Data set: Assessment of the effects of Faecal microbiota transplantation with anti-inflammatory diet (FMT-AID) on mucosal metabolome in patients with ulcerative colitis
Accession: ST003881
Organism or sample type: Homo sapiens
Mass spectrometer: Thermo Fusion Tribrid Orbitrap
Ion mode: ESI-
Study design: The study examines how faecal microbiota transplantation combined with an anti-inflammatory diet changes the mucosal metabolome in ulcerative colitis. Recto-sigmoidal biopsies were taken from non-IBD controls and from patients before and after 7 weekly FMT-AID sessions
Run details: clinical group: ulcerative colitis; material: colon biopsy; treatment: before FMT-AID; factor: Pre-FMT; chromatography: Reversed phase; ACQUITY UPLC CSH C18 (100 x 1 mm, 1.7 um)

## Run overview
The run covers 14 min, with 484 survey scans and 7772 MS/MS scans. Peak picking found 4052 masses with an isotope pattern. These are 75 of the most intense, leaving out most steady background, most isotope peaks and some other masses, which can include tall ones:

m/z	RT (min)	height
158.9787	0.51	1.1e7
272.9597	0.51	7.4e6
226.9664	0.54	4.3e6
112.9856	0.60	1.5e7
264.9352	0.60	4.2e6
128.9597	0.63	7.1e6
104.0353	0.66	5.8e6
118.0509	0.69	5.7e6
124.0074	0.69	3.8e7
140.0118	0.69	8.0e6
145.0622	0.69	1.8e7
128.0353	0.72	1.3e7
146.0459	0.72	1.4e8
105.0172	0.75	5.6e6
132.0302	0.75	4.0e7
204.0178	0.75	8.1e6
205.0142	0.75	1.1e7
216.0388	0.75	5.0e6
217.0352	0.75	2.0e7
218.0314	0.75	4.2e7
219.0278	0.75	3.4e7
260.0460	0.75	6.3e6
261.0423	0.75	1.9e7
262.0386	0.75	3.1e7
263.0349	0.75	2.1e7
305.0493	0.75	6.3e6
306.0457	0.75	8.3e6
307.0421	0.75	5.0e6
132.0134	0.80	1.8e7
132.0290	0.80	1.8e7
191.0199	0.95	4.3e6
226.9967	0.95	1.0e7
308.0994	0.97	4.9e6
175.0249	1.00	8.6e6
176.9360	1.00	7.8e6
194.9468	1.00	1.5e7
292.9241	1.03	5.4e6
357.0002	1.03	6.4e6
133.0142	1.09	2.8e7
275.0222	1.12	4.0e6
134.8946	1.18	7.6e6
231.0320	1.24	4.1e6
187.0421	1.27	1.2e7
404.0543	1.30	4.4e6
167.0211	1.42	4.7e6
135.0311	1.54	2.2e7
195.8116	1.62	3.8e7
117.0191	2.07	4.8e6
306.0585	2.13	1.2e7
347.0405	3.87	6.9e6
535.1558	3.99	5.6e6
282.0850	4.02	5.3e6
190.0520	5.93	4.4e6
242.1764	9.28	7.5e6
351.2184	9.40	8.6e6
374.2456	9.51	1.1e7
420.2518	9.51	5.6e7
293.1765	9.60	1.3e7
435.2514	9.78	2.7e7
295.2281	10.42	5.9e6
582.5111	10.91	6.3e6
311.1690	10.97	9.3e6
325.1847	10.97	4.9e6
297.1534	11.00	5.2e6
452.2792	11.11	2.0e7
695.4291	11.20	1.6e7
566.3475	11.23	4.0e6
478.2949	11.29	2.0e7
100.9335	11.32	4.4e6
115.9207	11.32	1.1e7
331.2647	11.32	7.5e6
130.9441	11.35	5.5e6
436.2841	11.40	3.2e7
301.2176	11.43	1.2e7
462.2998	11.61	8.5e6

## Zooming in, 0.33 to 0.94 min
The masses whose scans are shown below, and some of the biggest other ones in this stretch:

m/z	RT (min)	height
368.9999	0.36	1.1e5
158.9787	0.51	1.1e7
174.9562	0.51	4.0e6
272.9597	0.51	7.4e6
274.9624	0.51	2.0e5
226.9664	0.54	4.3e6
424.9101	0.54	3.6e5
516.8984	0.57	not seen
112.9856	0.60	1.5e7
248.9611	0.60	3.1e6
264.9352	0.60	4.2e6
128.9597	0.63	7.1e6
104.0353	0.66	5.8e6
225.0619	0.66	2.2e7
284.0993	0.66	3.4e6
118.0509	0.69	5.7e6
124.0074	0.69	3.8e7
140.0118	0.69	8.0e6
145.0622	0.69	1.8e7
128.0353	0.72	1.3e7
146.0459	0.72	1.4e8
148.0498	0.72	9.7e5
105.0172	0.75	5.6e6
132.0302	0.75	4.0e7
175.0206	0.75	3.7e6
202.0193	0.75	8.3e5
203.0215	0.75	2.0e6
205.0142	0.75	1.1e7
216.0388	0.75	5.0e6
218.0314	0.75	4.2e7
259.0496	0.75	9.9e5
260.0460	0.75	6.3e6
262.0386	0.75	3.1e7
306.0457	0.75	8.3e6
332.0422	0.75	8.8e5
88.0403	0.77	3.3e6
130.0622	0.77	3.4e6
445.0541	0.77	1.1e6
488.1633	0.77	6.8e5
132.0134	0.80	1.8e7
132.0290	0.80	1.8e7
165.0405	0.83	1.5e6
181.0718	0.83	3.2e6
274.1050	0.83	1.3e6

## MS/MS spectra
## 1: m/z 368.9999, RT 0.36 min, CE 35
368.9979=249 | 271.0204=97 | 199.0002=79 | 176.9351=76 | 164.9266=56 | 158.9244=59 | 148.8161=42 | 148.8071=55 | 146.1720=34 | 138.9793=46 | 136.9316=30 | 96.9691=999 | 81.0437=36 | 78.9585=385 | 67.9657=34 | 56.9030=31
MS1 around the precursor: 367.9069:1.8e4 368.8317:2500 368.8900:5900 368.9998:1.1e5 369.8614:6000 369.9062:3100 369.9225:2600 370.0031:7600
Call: C7H15O13P2-; most likely C7H16O13P2 as [M-H]-. No structure assigned. Confidence 0.98. Likely class: Organooxygen compounds.
Peak formulas, by exact mass: 78.9585 = O3P-; 96.9691 = H2O4P-; 138.9793 = C2H4O5P-; 199.0002 = C4H8O7P- loss of C3H7O6P; 271.0204 = C7H12O9P- loss of H3PO4; 368.9979 = C7H15O13P2- precursor
Ranked candidates for C7H16O13P2 [M-H]-: sedoheptulose 1,7-bisphosphate, O=C(COP(=O)(O)O)C(O)C(O)C(O)C(O)COP(=O)(O)O 0.15; O=P(O)(O)OCC1OC(O)(COP(=O)(O)O)C(O)C(O)C1O (in silico) 0.09; O=C(CO)C(O)C(O)C(O)C(O)COP(=O)(O)OP(=O)(O)O 0.06; glycero-manno-heptose 1,7-bisphosphate, O=P(O)(O)OCC(O)C1OC(OP(=O)(O)O)C(O)C(O)C1O 0.04; none of these 0.66

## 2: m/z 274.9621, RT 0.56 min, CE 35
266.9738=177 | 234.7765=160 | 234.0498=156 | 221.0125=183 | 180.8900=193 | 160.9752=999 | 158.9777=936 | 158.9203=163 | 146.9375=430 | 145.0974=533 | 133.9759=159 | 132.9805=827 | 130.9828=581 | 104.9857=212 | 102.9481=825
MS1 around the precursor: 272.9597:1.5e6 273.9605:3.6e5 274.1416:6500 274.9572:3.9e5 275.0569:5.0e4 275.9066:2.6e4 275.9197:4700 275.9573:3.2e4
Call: Likely inorganic or metal-containing ion. Confidence 0.80. The spectrum may be mixed.

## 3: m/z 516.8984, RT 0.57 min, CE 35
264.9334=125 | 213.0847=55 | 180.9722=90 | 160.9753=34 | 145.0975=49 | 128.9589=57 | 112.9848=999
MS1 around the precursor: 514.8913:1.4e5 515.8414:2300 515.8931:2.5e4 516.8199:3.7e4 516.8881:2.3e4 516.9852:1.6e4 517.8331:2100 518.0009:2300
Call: Likely inorganic or metal-containing ion. Confidence 0.80.

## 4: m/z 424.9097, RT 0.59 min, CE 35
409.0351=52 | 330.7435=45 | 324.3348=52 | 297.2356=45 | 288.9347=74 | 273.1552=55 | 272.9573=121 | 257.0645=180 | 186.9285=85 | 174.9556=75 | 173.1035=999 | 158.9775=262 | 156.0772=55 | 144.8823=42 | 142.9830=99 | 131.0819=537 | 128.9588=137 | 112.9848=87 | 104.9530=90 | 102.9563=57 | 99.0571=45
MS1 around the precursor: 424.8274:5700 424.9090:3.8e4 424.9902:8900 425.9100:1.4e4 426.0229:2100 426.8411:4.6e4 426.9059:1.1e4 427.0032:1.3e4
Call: Likely inorganic or metal-containing ion. Confidence 0.80.

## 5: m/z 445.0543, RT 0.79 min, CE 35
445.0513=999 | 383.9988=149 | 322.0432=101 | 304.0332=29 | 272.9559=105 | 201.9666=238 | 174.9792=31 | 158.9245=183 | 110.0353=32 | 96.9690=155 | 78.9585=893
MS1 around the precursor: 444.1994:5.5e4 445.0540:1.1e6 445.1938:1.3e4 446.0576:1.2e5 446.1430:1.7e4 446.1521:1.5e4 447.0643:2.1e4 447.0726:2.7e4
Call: C11H20N4O11P2, seen as [M-H]-. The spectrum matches Cdp-ethanolamine, NCCOP(=O)(O)OP(=O)(O)OCC1OC(n2ccc(N)nc2=O)C(O)C1O (MSI level 2).
Peak formulas, by exact mass: 78.9585 = O3P- metaphosphate; 96.9690 = H2O4P- dihydrogen phosphate; 110.0353 = C4H4N3O- (piece *n1ccc(N)nc1=O); 174.9792 = C5H4O5P-; 201.9666 = C2H6NO6P2-; 272.9559 = C5H7O9P2- loss of C6H12N4O2; 304.0332 = C9H11N3O7P- (piece *P(=O)(O)OCC1OC(n2ccc(N)nc2=O)C(O)C1O); 322.0432 = C9H13N3O8P- (piece *OP(=O)(O)OCC1OC(n2ccc(N)nc2=O)C(O)C1O); 383.9988 = C9H12N3O10P2- (piece *P(=O)(O)OP(=O)(O)OCC1OC(n2ccc(N)nc2=O)C(O)C1O); 445.0513 = C11H19N4O11P2- precursor

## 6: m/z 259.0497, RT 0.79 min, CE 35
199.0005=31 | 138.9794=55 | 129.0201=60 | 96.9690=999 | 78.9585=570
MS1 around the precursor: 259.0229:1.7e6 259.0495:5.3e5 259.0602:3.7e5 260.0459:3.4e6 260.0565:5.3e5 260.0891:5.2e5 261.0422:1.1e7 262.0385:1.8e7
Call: Best ion formula, uncertain: C9H12N2O5P-. Confidence 0.53. The spectrum may be mixed.
Peak formulas, by exact mass: 78.9585 = O3P- loss of C9H12N2O2; 96.9690 = H2O4P- loss of C9H10N2O; 138.9794 = C2H4O5P- loss of C7H8N2

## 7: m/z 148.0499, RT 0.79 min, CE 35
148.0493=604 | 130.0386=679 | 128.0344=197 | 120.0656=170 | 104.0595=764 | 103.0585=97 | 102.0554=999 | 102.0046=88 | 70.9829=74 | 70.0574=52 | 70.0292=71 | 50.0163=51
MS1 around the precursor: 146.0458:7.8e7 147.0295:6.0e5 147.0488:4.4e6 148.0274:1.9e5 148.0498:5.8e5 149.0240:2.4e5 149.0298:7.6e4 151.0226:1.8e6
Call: Mass differences fit H2O to 130.0386, CO2 to 104.0595.

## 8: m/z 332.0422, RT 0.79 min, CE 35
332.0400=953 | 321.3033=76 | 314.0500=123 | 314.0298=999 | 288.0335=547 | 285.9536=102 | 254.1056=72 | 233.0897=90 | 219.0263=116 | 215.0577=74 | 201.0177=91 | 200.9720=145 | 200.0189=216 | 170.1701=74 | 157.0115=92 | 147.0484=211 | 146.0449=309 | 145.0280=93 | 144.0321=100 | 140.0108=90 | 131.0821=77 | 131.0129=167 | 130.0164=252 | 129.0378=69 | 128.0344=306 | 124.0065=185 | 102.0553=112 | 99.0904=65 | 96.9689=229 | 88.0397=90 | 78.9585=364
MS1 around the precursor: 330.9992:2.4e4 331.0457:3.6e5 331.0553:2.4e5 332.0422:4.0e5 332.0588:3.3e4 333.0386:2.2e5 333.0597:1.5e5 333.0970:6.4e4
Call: Mass differences fit H2O to 314.0298.

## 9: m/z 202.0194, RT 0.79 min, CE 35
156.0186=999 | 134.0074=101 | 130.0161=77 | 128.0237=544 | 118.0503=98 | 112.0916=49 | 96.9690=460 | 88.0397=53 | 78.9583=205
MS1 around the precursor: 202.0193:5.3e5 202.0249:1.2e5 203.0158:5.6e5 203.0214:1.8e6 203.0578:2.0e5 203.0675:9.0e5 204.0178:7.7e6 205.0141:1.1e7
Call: Unassigned.

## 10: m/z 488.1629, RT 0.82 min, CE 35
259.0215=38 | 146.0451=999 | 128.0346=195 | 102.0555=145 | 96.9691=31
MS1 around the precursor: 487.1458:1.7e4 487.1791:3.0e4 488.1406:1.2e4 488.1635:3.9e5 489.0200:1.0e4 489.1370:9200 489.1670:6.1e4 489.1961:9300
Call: Tentative formulas, best first: C20H31N3O7PS-, score 0.23.

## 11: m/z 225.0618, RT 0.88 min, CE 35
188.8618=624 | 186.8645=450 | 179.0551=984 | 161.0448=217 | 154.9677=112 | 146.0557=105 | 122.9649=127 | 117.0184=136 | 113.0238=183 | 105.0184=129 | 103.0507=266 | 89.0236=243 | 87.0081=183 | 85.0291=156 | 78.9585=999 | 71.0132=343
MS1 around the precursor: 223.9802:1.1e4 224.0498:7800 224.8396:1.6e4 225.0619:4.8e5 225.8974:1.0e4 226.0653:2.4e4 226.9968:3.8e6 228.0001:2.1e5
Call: Ion formula C7H13O8-; adduct and structure open. Much of the strong signal is not assigned to this ion.

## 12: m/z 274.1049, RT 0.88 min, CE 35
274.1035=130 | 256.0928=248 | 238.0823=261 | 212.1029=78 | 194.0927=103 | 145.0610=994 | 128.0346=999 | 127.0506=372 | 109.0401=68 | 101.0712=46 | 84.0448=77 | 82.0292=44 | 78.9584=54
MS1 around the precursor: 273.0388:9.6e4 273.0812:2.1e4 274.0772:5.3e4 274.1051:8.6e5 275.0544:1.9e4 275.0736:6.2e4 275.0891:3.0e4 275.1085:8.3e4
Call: Ion formula C10H16N3O6-; adduct and structure open. Confidence 1.00. Likely class: Carboxylic acids and derivatives.
Peak formulas, by exact mass: 82.0292 = C4H4NO- loss of C6H12N2O5; 84.0448 = C4H6NO- loss of C6H10N2O5; 101.0712 = C4H9N2O- loss of C6H7NO5; 109.0401 = C5H5N2O- loss of C5H11NO5; 127.0506 = C5H7N2O2- loss of C5H9NO4; 128.0346 = C5H6NO3- loss of C5H10N2O3; 145.0610 = C5H9N2O3- loss of C5H7NO3; 194.0927 = C9H12N3O2- loss of CH4O4; 212.1029 = C9H14N3O3- loss of CH2O3; 238.0823 = C10H12N3O4- loss of 2 H2O; 256.0928 = C10H14N3O5- loss of H2O; 274.1035 = C10H16N3O6- precursor

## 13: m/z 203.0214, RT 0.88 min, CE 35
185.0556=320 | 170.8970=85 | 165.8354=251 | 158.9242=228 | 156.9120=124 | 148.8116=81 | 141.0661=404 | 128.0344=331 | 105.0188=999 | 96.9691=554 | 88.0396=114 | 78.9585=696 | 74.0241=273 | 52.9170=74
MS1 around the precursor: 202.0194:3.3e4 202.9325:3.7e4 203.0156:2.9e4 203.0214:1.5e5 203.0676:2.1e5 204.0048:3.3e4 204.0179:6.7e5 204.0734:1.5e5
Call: Unknown. The spectrum may be mixed.

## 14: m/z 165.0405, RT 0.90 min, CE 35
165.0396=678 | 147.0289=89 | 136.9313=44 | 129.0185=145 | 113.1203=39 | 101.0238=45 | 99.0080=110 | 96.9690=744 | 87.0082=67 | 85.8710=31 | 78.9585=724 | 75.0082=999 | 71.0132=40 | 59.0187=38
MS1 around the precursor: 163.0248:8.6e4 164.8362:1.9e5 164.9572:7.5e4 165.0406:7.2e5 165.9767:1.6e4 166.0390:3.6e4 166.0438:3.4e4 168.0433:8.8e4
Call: Ion formula C5H9O6-; adduct and structure open. Another ion of the same compound would help confirm this.

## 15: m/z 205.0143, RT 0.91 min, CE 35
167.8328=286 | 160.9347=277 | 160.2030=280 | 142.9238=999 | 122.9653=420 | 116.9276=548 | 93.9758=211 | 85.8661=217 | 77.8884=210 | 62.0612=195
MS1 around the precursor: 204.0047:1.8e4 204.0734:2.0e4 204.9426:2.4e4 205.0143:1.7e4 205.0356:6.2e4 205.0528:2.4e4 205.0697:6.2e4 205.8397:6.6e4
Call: Likely inorganic or metal-containing ion. Confidence 0.65. The spectrum may be mixed.

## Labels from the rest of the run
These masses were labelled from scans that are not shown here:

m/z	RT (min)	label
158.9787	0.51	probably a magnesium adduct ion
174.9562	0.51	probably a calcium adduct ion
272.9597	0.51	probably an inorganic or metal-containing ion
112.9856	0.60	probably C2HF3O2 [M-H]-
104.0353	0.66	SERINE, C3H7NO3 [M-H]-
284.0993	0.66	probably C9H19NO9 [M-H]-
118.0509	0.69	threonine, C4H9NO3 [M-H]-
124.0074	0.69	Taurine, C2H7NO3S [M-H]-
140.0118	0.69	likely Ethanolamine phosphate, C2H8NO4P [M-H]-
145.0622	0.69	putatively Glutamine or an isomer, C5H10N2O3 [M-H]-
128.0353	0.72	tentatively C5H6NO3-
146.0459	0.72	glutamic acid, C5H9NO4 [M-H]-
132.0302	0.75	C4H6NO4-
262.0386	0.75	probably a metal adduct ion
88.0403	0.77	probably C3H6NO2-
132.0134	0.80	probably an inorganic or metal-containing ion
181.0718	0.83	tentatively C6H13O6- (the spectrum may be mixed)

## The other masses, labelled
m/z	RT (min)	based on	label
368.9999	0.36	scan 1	probably C7H16O13P2 [M-H]-
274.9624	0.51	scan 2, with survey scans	probably an isotope peak of 272.9597
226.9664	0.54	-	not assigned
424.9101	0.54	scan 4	probably an inorganic or metal-containing ion
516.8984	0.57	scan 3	probably an inorganic or metal-containing ion (not in the survey scan, so doubtful)
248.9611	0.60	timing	probably [2M+Na-2H]- of the molecule that gives 112.9856 (C2HF3O2)
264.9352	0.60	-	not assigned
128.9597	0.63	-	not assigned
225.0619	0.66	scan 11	probably C7H13O8- (the spectrum may be mixed)
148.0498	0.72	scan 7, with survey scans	probably an isotope peak of 146.0459
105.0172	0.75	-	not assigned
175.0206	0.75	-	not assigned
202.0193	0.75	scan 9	not assigned
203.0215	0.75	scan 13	not assigned
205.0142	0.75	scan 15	probably an inorganic or metal-containing ion
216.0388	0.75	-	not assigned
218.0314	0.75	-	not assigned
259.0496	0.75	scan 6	tentatively C9H12N2O5P- (the spectrum may be mixed)
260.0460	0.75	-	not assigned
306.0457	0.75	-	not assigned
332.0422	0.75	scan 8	not assigned
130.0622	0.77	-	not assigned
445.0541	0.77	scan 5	putatively Cdp-ethanolamine, C11H20N4O11P2 [M-H]-
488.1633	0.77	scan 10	not assigned
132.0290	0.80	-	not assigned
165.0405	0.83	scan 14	probably C5H9O6-
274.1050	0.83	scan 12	C10H16N3O6-

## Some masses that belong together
- At 0.60 min, 2 masses probably come from one molecule, C2HF3O2: 112.9856 [M-H]- and 248.9611 [2M+Na-2H]-.